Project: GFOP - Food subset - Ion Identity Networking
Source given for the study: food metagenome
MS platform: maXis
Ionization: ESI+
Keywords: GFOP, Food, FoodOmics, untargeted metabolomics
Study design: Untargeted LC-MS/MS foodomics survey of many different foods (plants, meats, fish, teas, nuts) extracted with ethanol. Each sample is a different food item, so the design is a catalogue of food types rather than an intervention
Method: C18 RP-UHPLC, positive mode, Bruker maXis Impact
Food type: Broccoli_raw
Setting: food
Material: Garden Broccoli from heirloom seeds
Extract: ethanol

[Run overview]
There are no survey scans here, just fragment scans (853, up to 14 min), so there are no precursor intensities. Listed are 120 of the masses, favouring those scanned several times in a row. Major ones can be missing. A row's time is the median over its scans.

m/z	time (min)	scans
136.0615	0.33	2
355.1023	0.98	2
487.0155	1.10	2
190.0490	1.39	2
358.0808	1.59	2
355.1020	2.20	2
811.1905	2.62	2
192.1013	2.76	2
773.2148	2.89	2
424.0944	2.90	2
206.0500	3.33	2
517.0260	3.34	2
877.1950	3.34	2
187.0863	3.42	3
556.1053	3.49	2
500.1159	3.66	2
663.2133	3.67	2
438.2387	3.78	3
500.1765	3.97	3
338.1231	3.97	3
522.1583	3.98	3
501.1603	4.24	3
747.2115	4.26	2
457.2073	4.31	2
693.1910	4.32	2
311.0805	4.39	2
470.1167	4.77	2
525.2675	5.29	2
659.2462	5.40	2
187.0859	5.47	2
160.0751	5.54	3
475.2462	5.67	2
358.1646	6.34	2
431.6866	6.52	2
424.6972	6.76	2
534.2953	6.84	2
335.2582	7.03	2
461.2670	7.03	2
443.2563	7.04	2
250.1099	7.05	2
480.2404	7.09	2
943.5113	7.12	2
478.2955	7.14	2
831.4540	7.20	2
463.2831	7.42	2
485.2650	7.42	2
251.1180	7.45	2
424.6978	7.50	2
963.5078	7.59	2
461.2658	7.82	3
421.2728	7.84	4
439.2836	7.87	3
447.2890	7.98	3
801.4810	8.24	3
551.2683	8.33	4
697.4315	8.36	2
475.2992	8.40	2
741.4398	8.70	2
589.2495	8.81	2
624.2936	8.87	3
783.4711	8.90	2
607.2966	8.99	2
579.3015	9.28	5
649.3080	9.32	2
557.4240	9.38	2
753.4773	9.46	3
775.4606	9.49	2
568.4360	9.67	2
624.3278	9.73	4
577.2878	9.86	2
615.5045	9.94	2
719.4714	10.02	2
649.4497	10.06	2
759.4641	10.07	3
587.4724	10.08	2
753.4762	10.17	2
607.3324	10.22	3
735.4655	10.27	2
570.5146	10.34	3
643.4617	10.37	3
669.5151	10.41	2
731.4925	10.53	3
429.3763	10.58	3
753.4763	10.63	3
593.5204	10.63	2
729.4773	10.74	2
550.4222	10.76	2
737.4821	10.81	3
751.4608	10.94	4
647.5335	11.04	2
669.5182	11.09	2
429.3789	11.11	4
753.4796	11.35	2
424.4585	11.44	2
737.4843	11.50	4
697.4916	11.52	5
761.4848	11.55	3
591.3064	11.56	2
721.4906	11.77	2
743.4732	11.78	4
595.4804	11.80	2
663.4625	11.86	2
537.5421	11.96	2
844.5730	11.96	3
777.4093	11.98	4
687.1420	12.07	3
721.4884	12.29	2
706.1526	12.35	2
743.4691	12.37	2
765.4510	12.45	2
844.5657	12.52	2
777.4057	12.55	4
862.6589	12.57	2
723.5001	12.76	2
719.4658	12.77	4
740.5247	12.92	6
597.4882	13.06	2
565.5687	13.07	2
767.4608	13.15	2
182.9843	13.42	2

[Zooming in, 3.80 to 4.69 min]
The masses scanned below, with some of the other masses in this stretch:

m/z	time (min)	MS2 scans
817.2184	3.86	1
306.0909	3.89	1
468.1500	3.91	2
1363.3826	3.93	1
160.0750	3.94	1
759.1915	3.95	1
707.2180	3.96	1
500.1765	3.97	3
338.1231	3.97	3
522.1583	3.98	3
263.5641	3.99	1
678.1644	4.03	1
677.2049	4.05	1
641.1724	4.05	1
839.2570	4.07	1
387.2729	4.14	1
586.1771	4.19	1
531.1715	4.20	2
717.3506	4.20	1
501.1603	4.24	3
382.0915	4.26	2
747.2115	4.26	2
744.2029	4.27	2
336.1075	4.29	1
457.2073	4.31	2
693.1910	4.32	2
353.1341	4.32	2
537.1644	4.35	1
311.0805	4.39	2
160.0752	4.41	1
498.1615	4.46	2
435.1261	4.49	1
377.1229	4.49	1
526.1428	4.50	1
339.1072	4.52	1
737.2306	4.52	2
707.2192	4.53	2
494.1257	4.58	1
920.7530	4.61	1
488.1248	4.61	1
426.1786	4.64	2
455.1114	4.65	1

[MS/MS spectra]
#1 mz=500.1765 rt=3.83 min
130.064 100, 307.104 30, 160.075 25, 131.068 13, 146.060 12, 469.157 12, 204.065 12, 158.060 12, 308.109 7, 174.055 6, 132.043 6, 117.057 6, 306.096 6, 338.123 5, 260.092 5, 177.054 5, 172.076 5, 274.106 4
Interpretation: Ion C22H30NO12+, likely [M+H]+ of C22H29NO12; structure open. Confidence 0.99.
Annotated peaks:
  130.064: C9H8N+
  132.043: C8H6NO+
  146.060: C9H8NO+
  158.060: C10H8NO+
  160.075: C10H10NO+
  172.076: C11H10NO+
  174.055: C10H8NO2+
  177.054: C10H9O3+
  204.065: C11H10NO3+
  260.092: C14H14NO4+
  274.106: C15H16NO4+
  306.096: C15H16NO6+
  338.123: C16H20NO7+

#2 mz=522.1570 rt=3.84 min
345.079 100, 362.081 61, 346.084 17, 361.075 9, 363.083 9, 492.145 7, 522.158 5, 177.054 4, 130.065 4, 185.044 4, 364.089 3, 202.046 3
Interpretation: Elutes with scan 1, and together they fit one molecule, C22H29NO12, as [M+H]+ there and [M+Na]+ here. The ion is then C22H29NNaO12+.
Annotated peaks:
  177.054: C10H9O3+
  492.145: C21H27NNaO11+ loss of CH2O
  522.158: C22H29NNaO12+ precursor
Ranked candidates for C22H29NO12 [M+Na]+:
  COn1cc(CC2(O)C(=O)OC(C(CO)OC3OC(CO)C(O)C(O)C3O)C2O)c2ccccc21, p=44%
  COn1cc(CC2(O)C(=O)OC(C(O)COC3OC(CO)C(O)C(O)C3O)C2O)c2ccccc21 (in silico), p=4%
  none of these, p=52%

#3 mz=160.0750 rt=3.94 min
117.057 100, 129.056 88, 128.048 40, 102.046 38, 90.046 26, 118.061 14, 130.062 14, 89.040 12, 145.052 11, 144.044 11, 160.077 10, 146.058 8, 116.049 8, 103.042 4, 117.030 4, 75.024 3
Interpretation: Ion formula C10H10NO+; adduct and structure open. Confidence 1.00.
Annotated peaks:
  116.049: C8H6N+ loss of C2H4O
  128.048: C9H6N+ loss of CH4O
  144.044: C9H6NO+ loss of CH4
  160.077: C10H10NO+ precursor

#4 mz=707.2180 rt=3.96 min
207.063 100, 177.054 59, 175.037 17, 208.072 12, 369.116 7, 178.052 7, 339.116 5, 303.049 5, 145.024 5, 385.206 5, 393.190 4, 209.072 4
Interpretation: Ion formula C33H39O17+; adduct and structure open. Confidence 0.96. Likely class: Cinnamic acids and derivatives.
Annotated peaks:
  175.037: C10H7O3+
  177.054: C10H9O3+
  207.063: C11H11O4+
  303.049: C15H11O7+
  339.116: C27H15+
  369.116: C17H21O9+
  393.190: C21H29O7+
Ranked candidates for C33H40O18 [M+H-H2O]+:
  2-Feruloyl-1-sinapoylgentiobiose, COc1cc(C=CC(=O)OC2C(OC(=O)C=Cc3cc(OC)c(O)c(OC)c3)OC(COC3OC(CO)C(O)C(O)C3O)C(O)C2O)ccc1O, p=6%
  Arillanin A, COc1cc(C=CC(=O)OC2C(O)C(CO)OC2(CO)OC2OC(COC(=O)C=Cc3cc(OC)c(O)c(OC)c3)C(O)C(O)C2O)ccc1O, p=4%
  COc1cc(C=CC(=O)OC2C(O)C(CO)OC(OC3(CO)OC(COC(=O)C=Cc4cc(OC)c(O)c(OC)c4)C(O)C3O)C2O)ccc1O, p=3%
  none of these, p=87%

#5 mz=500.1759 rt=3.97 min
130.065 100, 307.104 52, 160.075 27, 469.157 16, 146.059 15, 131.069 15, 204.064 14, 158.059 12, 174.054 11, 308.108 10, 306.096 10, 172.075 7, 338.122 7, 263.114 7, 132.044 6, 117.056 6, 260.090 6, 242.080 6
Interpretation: Ion C22H30NO12+, likely [M+H]+ of C22H29NO12; structure open. Confidence 0.99.
Annotated peaks:
  130.065: C9H8N+
  132.044: C8H6NO+
  146.059: C9H8NO+
  158.059: C10H8NO+
  160.075: C10H10NO+
  172.075: C11H10NO+
  174.054: C10H8NO2+
  204.064: C11H10NO3+
  242.080: C14H12NO3+
  260.090: C14H14NO4+
  263.114: C11H19O7+
  306.096: C15H16NO6+
  338.122: C16H20NO7+

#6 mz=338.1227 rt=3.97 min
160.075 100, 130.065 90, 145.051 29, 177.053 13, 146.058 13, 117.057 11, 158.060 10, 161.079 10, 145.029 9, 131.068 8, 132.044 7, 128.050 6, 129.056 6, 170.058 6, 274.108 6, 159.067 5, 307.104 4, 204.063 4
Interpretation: Ion C16H20NO7+, likely [M+H]+ of C16H19NO7; structure open. Confidence 0.95.
Annotated peaks:
  128.050: C9H6N+
  129.056: C6H9O3+
  130.065: C9H8N+
  132.044: C8H6NO+
  145.029: C9H5O2+
  146.058: C9H8NO+
  158.060: C10H8NO+
  160.075: C10H10NO+
  170.058: C11H8NO+
  177.053: C10H9O3+
  274.108: C15H16NO4+ loss of CH2O2 + H2O

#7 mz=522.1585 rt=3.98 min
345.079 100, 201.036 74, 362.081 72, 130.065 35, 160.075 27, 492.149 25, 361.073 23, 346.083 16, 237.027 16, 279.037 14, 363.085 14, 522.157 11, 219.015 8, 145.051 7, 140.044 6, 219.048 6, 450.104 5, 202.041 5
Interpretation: Appears at about the same time as scan 1, and the two masses fit one molecule, C22H29NO12, as [M+H]+ there and [M+Na]+ here. The ion is then C22H29NNaO12+.
Annotated peaks:
  130.065: C9H8N+
  160.075: C10H10NO+
  201.036: C6H10NaO6+
  219.015: C7H7O8+
  492.149: C21H27NNaO11+ loss of CH2O
  522.157: C22H29NNaO12+ precursor
Ranked candidates for C22H29NO12 [M+Na]+:
  COn1cc(CC2(O)C(=O)OC(C(CO)OC3OC(CO)C(O)C(O)C3O)C2O)c2ccccc21, p=44%
  COn1cc(CC2(O)C(=O)OC(C(O)COC3OC(CO)C(O)C(O)C3O)C2O)c2ccccc21 (in silico), p=4%
  none of these, p=52%

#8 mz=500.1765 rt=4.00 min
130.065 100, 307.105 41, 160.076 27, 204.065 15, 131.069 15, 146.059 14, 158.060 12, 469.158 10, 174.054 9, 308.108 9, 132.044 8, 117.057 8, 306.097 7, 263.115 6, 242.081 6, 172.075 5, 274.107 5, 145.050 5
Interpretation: Ion C22H30NO12+, likely [M+H]+ of C22H29NO12; structure open. Confidence 0.99.
Annotated peaks:
  130.065: C9H8N+
  132.044: C8H6NO+
  145.050: C6H9O4+
  146.059: C9H8NO+
  158.060: C10H8NO+
  160.076: C10H10NO+
  172.075: C11H10NO+
  174.054: C10H8NO2+
  204.065: C11H10NO3+
  242.081: C14H12NO3+
  274.107: C15H16NO4+
  306.097: C15H16NO6+

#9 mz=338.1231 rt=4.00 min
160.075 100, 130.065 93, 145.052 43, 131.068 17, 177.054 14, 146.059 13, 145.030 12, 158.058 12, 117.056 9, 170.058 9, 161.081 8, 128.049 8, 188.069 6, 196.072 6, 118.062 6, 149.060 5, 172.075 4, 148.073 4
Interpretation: Ion C16H20NO7+, likely [M+H]+ of C16H19NO7; structure open. Confidence 0.93.
Annotated peaks:
  117.056: C5H9O3+
  128.049: C9H6N+
  130.065: C9H8N+
  145.030: C9H5O2+
  146.059: C9H8NO+
  149.060: C9H9O2+
  158.058: C10H8NO+
  160.075: C10H10NO+
  177.054: C10H9O3+
  188.069: C11H10NO2+

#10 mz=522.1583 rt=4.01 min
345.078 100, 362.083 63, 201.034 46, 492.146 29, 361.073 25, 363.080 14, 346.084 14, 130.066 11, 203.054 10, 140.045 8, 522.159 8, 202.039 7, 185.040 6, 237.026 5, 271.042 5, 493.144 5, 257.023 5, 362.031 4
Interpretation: Appears at about the same time as scan 1, and together they fit one molecule, C22H29NO12, as [M+H]+ there and [M+Na]+ here. So this ion is probably C22H29NNaO12+.
Annotated peaks:
  130.066: C9H8N+
  362.031: C10H13NNaO12+
  362.083: C15H17NNaO8+
  492.146: C21H27NNaO11+ loss of CH2O
  522.159: C22H29NNaO12+ precursor
Ranked candidates for C22H29NO12 [M+Na]+:
  COn1cc(CC2(O)C(=O)OC(C(CO)OC3OC(CO)C(O)C(O)C3O)C2O)c2ccccc21, p=44%
  COn1cc(CC2(O)C(=O)OC(C(O)COC3OC(CO)C(O)C(O)C3O)C2O)c2ccccc21 (in silico), p=4%
  none of these, p=52%

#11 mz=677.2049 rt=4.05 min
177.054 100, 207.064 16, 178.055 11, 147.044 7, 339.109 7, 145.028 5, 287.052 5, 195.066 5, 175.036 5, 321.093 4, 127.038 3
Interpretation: [M+H-H2O]+ of C32H38O17: helonioside A, COc1cc(C=CC(=O)OCC2OC(CO)(OC3OC(CO)C(O)C(O)C3O)C(OC(=O)C=Cc3ccc(O)c(OC)c3)C2O)ccc1O, or an isomer much like it. Confidence 0.91. Likely class: Cinnamic acids and derivatives.
Annotated peaks:
  145.028: C9H5O2+
  147.044: C9H7O2+
  177.054: C10H9O3+
  195.066: C10H11O4+
  207.064: C11H11O4+
  287.052: C15H11O6+
  321.093: C23H13O2+
  339.109: C16H19O8+

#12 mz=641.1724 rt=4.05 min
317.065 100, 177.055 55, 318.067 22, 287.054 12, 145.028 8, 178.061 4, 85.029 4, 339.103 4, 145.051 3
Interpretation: Ion C28H33O17+, likely [M+H]+ of C28H32O17; structure open. Confidence 0.99. Likely class: Flavonoids.
Annotated peaks:
  85.029: C4H5O2+
  145.028: C9H5O2+
  177.055: C10H9O3+
  287.054: C15H11O6+
  317.065: C16H13O7+
Ranked candidates for C28H32O17 [M+H]+:
  Isorhamnetin 3-gentiobioside, COc1cc(-c2oc3cc(O)cc(O)c3c(=O)c2OC2OC(COC3OC(CO)C(O)C(O)C3O)C(O)C(O)C2O)ccc1O, p=15%
  RH-Mpap, COc1cc(O)c2c(=O)c(OC3OC(CO)C(O)C(O)C3OC3OC(CO)C(O)C(O)C3O)c(-c3ccc(O)c(O)c3)oc2c1, p=5%
  Isorhamnetin-3,7-di-O-glucoside, COc1cc(-c2oc3cc(OC4OC(CO)C(O)C(O)C4O)cc(O)c3c(=O)c2OC2OC(CO)C(O)C(O)C2O)ccc1O, p=5%
  Isorhamnetin 3-sophoroside, COc1cc(-c2oc3cc(O)cc(O)c3c(=O)c2OC2OC(CO)C(O)C(O)C2OC2OC(CO)C(O)C(O)C2O)ccc1O, p=4%
  none of these, p=71%

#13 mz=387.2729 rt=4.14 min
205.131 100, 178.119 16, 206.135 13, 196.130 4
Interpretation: Ion formula C20H36N4NaO2+; adduct and structure open. Confidence 0.98.
Annotated peaks:
  178.119: C9H17NNaO+
  196.130: C9H19NNaO2+
  205.131: C10H18N2NaO+

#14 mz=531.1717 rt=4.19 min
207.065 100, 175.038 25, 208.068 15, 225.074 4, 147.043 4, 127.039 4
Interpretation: Ion formula C23H31O14+; adduct and structure open. Confidence 1.00. Likely class: Cinnamic acids and derivatives.
Annotated peaks:
  127.039: C6H7O3+
  147.043: C9H7O2+
  175.038: C10H7O3+
  207.065: C11H11O4+
  225.074: C11H13O5+

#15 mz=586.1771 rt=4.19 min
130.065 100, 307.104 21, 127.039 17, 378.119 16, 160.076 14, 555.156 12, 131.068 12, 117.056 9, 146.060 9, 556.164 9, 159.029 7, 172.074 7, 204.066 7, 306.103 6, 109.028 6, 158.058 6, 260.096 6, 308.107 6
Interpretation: Best ion formula, uncertain: C25H32NO15+. Confidence 0.69.
Annotated peaks:
  109.028: C6H5O2+
  127.039: C6H7O3+
  130.065: C9H8N+
  146.060: C9H8NO+
  158.058: C10H8NO+
  159.029: C6H7O5+
  160.076: C10H10NO+
  172.074: C11H10NO+
  204.066: C11H10NO3+
  260.096: C7H18NO9+
  306.103: C8H20NO11+
  307.104: C12H19O9+
  378.119: C18H20NO8+
  556.164: C24H30NO14+ loss of CH2O

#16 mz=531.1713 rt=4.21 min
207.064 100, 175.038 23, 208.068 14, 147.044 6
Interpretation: Ion formula C23H31O14+; adduct and structure open. Confidence 1.00. Likely class: Cinnamic acids and derivatives.
Annotated peaks:
  147.044: C9H7O2+
  175.038: C10H7O3+
  207.064: C11H11O4+

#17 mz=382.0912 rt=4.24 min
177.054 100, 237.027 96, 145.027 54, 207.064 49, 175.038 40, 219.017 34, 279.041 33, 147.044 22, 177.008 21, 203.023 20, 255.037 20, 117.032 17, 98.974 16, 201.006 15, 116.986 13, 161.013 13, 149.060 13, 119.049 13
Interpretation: Formula candidates: C12H20N3O9S+ 0.11. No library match.

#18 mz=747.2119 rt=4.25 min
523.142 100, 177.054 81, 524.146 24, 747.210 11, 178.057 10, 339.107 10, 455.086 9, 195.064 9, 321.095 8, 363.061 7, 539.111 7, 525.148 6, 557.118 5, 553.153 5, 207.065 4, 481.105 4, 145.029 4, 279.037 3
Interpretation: Ion C33H40NaO18+, likely [M+Na]+ of C33H40O18; structure open. Confidence 0.96. Likely class: Cinnamic acids and derivatives.
Annotated peaks:
  177.054: C10H9O3+
  207.065: C11H11O4+
  455.086: C12H23O18+
  539.111: C25H24NaO12+
  557.118: C23H25O16+
  747.210: C33H40NaO18+ precursor
Ranked candidates for C33H40O18 [M+Na]+:
  2-Feruloyl-1-sinapoylgentiobiose, COc1cc(C=CC(=O)OC2C(OC(=O)C=Cc3cc(OC)c(O)c(OC)c3)OC(COC3OC(CO)C(O)C(O)C3O)C(O)C2O)ccc1O, p=14%
  none of these, p=86%

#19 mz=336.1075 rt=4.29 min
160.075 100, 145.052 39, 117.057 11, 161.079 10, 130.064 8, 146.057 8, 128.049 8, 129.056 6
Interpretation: Tentatively COn1cc(CC2(O)C(=O)OC3C(O)COC32O)c2ccccc21 or a related isomer (C16H17NO7, [M+H]+). Confidence 0.53.
Annotated peaks:
  128.049: C9H6N+
  129.056: C6H9O3+
  130.064: C9H8N+
  160.075: C10H10NO+

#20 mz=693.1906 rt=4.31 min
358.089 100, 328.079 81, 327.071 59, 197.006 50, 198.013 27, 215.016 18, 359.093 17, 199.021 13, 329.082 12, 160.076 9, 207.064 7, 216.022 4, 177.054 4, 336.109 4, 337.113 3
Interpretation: Comes out with scan 19, and the two masses fit one molecule, C16H17NO7, as [M+H]+ there and [2M+Na]+ here. That would make the ion C32H34N2NaO14+.
Annotated peaks:
  160.076: C10H10NO+
  177.054: C10H9O3+
  336.109: C16H18NO7+

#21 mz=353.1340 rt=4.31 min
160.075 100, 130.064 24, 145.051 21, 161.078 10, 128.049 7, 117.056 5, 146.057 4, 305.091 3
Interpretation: Comes out with scan 19, and together they fit one molecule, C16H17NO7, as [M+H]+ there and [M+NH4]+ here. The ion is then C16H21N2O7+.
Annotated peaks:
  128.049: C9H6N+
  130.064: C9H8N+
  145.051: C6H9O4+
  160.075: C10H10NO+

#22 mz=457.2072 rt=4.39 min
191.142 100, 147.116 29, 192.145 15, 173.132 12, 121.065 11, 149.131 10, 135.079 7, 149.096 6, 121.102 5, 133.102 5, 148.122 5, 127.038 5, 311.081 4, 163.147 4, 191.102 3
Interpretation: Ion C22H33O10+, likely [M+H]+ of C22H32O10; structure open. Confidence 0.93.
Annotated peaks:
  121.065: C8H9O+
  121.102: C9H13+
  127.038: C6H7O3+
  133.102: C10H13+
  135.079: C9H11O+
  147.116: C11H15+
  149.096: C10H13O+
  149.131: C11H17+
  173.132: C13H17+
  191.142: C13H19O+
Ranked candidates for C22H32O10 [M+H]+:
  CC1=CC(=O)CC(C)(C)C1C=CC(C)OC1OC(COC(=O)CC(=O)O)C(O)C(O)C1O (in silico), p=17%
  none of these, p=83%

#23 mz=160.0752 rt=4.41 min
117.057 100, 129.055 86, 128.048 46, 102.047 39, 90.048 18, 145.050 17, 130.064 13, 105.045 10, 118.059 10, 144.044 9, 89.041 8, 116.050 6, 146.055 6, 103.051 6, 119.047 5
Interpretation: Mass differences fit CH2O to 130.064, CH4O to 128.048. Formula: undetermined. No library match.

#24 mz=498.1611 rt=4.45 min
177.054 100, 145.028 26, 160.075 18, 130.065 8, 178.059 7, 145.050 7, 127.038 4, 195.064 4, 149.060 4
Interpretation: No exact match. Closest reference: Hygromycin A, CC(=O)C1OC(Oc2ccc(C=C(C)C(=O)NC3C(O)C(O)C4OCOC4C3O)cc2O)C(O)C1O ([M+H]+ 512.1763), shifted by -14.0157 (-CH2). 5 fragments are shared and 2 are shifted. Likely C22H27NO12, observed as [M+H]+. The scaffold is a hypothesis.
Annotated peaks:
  127.038: C6H7O3+
  145.028: C9H5O2+
  145.050: C6H9O4+
  149.060: C9H9O2+
  177.054: C10H9O3+

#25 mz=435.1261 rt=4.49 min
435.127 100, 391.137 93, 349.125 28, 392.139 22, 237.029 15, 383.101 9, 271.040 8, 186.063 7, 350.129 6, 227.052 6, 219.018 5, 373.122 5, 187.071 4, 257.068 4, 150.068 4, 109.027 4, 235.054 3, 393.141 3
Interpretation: Ion C19H24NaO10+, likely [M+Na]+ of C19H24O10; structure open. Confidence 0.98.
Annotated peaks:
  187.071: C10H12NaO2+
  271.040: C9H12NaO8+
  349.125: C16H22NaO7+ loss of C3H2O3
  373.122: C18H22NaO7+ loss of CH2O3
  391.137: C18H24NaO8+ loss of CO2
  435.127: C19H24NaO10+ precursor
Ranked candidates for C19H24O10 [M+Na]+:
  C=CCc1ccc(OC2OC(COC(=O)CC(=O)O)C(O)C(O)C2O)c(OC)c1, p=34%
  none of these, p=66%

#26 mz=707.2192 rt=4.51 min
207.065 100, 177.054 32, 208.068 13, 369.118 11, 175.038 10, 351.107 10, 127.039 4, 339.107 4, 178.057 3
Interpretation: Ion formula C33H39O17+; adduct and structure open. Confidence 0.96. Likely class: Cinnamic acids and derivatives.
Annotated peaks:
  127.039: C6H7O3+
  175.038: C10H7O3+
  177.054: C10H9O3+
  207.065: C11H11O4+
  351.107: C17H19O8+
  369.118: C17H21O9+
Ranked candidates for C33H40O18 [M+H-H2O]+:
  2-Feruloyl-1-sinapoylgentiobiose, COc1cc(C=CC(=O)OC2C(OC(=O)C=Cc3cc(OC)c(O)c(OC)c3)OC(COC3OC(CO)C(O)C(O)C3O)C(O)C2O)ccc1O, p=6%
  Arillanin A, COc1cc(C=CC(=O)OC2C(O)C(CO)OC2(CO)OC2OC(COC(=O)C=Cc3cc(OC)c(O)c(OC)c3)C(O)C(O)C2O)ccc1O, p=4%
  COc1cc(C=CC(=O)OC2C(O)C(CO)OC(OC3(CO)OC(COC(=O)C=Cc4cc(OC)c(O)c(OC)c4)C(O)C3O)C2O)ccc1O, p=3%
  none of these, p=87%

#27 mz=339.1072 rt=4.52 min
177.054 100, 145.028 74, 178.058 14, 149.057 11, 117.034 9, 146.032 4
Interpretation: Ion formula C16H19O8+; adduct and structure open. Confidence 0.99. Likely class: Cinnamic acids and derivatives.
Annotated peaks:
  117.034: C8H5O+
  145.028: C9H5O2+
  177.054: C10H9O3+

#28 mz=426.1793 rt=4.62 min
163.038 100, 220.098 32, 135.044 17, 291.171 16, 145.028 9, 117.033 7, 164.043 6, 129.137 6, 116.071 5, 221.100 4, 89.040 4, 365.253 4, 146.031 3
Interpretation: Low-mass fragments fit 129.137 C7H17N2+, 116.071 C5H10NO2+. Formula: undetermined. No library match.

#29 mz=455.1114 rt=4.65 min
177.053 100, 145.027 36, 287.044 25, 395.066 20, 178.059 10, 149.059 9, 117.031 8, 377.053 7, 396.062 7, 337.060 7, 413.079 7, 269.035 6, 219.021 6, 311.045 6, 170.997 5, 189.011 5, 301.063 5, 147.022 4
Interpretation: Formula candidates: C19H23N2O9S+ 0.11. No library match.

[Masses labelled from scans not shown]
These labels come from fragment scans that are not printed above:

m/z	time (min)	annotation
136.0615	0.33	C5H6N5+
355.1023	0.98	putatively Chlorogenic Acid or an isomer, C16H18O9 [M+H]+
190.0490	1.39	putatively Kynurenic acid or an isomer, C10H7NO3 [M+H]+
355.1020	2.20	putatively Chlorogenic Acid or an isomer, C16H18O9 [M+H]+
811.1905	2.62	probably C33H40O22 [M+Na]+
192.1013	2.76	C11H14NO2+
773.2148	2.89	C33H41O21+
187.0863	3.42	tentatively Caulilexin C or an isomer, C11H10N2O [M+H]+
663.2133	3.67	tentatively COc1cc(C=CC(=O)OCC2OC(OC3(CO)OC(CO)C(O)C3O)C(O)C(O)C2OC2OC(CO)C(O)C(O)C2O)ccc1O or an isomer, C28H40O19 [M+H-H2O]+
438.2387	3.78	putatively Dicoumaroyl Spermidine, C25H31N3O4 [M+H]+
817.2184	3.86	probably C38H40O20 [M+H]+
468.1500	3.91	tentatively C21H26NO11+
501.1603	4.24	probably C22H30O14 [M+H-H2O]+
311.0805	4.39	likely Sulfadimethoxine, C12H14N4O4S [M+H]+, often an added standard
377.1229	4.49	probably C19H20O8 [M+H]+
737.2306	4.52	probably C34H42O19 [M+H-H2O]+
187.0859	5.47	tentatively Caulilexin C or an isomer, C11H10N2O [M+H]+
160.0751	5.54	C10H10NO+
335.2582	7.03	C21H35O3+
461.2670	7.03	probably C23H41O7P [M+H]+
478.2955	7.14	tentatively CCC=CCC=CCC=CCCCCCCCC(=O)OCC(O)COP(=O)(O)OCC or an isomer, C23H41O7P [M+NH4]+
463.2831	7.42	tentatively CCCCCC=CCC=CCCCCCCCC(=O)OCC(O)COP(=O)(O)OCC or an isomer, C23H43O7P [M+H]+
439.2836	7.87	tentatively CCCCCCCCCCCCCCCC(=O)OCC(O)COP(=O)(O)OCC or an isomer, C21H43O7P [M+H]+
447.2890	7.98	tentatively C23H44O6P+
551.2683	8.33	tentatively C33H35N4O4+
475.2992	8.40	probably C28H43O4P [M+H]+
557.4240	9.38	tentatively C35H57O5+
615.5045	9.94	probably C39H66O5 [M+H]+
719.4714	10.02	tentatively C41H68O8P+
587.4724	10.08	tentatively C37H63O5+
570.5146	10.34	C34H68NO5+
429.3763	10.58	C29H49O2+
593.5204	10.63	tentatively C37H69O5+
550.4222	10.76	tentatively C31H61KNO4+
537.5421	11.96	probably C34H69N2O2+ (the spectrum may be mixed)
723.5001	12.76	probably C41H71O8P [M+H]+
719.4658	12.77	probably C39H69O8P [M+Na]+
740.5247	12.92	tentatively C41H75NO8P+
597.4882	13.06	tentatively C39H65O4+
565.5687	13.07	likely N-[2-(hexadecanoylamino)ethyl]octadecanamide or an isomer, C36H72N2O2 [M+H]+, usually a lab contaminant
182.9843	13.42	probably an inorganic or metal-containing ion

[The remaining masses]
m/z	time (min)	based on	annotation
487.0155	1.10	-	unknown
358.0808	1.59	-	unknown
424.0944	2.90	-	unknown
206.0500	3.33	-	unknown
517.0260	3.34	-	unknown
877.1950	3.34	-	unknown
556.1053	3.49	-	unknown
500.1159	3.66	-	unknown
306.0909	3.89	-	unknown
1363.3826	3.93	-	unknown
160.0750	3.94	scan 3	C10H10NO+
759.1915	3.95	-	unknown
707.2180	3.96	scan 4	C33H39O17+
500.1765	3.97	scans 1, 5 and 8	probably C22H29NO12 [M+H]+
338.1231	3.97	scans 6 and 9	probably C16H19NO7 [M+H]+
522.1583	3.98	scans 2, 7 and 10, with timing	probably [M+Na]+ of the molecule that gives 500.1765 (C22H29NO12)
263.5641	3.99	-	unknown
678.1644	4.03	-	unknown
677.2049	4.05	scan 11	helonioside A or an isomer, C32H38O17 [M+H-H2O]+
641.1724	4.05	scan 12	probably C28H32O17 [M+H]+
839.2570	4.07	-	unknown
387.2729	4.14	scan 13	C20H36N4NaO2+
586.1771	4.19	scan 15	tentatively C25H32NO15+
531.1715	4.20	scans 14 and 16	C23H31O14+
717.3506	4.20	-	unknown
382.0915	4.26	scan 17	unknown
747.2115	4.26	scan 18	probably C33H40O18 [M+Na]+
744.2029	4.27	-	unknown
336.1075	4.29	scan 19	tentatively COn1cc(CC2(O)C(=O)OC3C(O)COC32O)c2ccccc21 or an isomer, C16H17NO7 [M+H]+
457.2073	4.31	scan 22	probably C22H32O10 [M+H]+
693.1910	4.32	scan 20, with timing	probably [2M+Na]+ of the molecule that gives 336.1075 (tentatively COn1cc(CC2(O)C(=O)OC3C(O)COC32O)c2ccccc21 or an isomer)
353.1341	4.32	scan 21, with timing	probably [M+NH4]+ of the molecule that gives 336.1075 (tentatively COn1cc(CC2(O)C(=O)OC3C(O)COC32O)c2ccccc21 or an isomer)
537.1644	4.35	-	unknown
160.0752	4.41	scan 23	unknown
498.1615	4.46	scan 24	probably C22H27NO12 [M+H]+
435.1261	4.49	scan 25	probably C19H24O10 [M+Na]+
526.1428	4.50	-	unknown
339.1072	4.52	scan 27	C16H19O8+
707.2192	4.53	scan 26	C33H39O17+
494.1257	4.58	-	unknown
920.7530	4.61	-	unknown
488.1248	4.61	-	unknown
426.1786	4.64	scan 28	unknown
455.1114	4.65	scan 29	unknown
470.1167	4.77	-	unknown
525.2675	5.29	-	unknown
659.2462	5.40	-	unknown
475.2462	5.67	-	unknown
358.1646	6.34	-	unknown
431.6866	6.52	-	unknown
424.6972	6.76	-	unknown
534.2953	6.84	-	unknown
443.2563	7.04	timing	probably [M+H-H2O]+ of the molecule that gives 461.2670 (C23H41O7P)
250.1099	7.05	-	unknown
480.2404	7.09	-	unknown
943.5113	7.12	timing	probably [2M+Na]+ of the molecule that gives 478.2955 (tentatively CCC=CCC=CCC=CCCCCCCCC(=O)OCC(O)COP(=O)(O)OCC or an isomer)
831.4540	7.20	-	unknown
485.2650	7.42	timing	probably [M+Na]+ of the molecule that gives 463.2831 (tentatively CCCCCC=CCC=CCCCCCCCC(=O)OCC(O)COP(=O)(O)OCC or an isomer)
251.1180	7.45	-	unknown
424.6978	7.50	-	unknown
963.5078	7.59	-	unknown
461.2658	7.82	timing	probably [M+Na]+ of the molecule that gives 439.2836 (tentatively CCCCCCCCCCCCCCCC(=O)OCC(O)COP(=O)(O)OCC or an isomer)
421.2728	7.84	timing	probably [M+H-H2O]+ of the molecule that gives 439.2836 (tentatively CCCCCCCCCCCCCCCC(=O)OCC(O)COP(=O)(O)OCC or an isomer)
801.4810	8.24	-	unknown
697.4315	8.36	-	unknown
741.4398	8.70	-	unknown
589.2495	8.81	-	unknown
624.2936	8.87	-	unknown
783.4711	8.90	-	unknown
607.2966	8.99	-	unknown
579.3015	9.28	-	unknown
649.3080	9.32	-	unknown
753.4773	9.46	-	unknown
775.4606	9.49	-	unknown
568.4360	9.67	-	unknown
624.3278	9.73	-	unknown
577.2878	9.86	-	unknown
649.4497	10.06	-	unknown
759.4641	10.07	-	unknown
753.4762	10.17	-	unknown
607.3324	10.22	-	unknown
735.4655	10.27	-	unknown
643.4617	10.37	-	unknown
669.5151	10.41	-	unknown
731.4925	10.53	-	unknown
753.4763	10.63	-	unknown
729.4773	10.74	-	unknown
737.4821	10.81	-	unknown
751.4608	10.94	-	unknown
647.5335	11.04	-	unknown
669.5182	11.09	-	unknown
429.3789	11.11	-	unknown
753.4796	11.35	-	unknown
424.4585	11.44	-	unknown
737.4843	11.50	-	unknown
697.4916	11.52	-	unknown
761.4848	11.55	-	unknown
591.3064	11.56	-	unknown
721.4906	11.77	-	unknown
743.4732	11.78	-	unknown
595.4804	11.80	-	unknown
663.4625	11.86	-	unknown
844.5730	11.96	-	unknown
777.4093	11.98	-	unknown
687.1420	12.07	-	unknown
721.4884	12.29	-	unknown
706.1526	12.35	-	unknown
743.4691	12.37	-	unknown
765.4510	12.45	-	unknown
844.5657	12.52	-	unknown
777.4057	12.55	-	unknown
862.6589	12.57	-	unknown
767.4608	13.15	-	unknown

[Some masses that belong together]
- At 3.97 min, 2 masses probably come from one molecule, C22H29NO12: 500.1765 [M+H]+ and 522.1583 [M+Na]+.
- At 4.29 min, 3 masses probably come from one molecule, tentatively COn1cc(CC2(O)C(=O)OC3C(O)COC32O)c2ccccc21 or an isomer (C16H17NO7): 336.1075 [M+H]+, 353.1341 [M+NH4]+ and 693.1910 [2M+Na]+.
- At 7.03 min, 2 masses probably come from one molecule, C23H41O7P: 461.2670 [M+H]+ and 443.2563 [M+H-H2O]+.
- At 7.14 min, 2 masses probably come from one molecule, tentatively CCC=CCC=CCC=CCCCCCCCC(=O)OCC(O)COP(=O)(O)OCC or an isomer (C23H41O7P): 478.2955 [M+NH4]+ and 943.5113 [2M+Na]+.
- At 7.42 min, 2 masses probably come from one molecule, tentatively CCCCCC=CCC=CCCCCCCCC(=O)OCC(O)COP(=O)(O)OCC or an isomer (C23H43O7P): 463.2831 [M+H]+ and 485.2650 [M+Na]+.
- At 7.87 min, 3 masses probably come from one molecule, tentatively CCCCCCCCCCCCCCCC(=O)OCC(O)COP(=O)(O)OCC or an isomer (C21H43O7P): 439.2836 [M+H]+, 461.2658 [M+Na]+ and 421.2728 [M+H-H2O]+.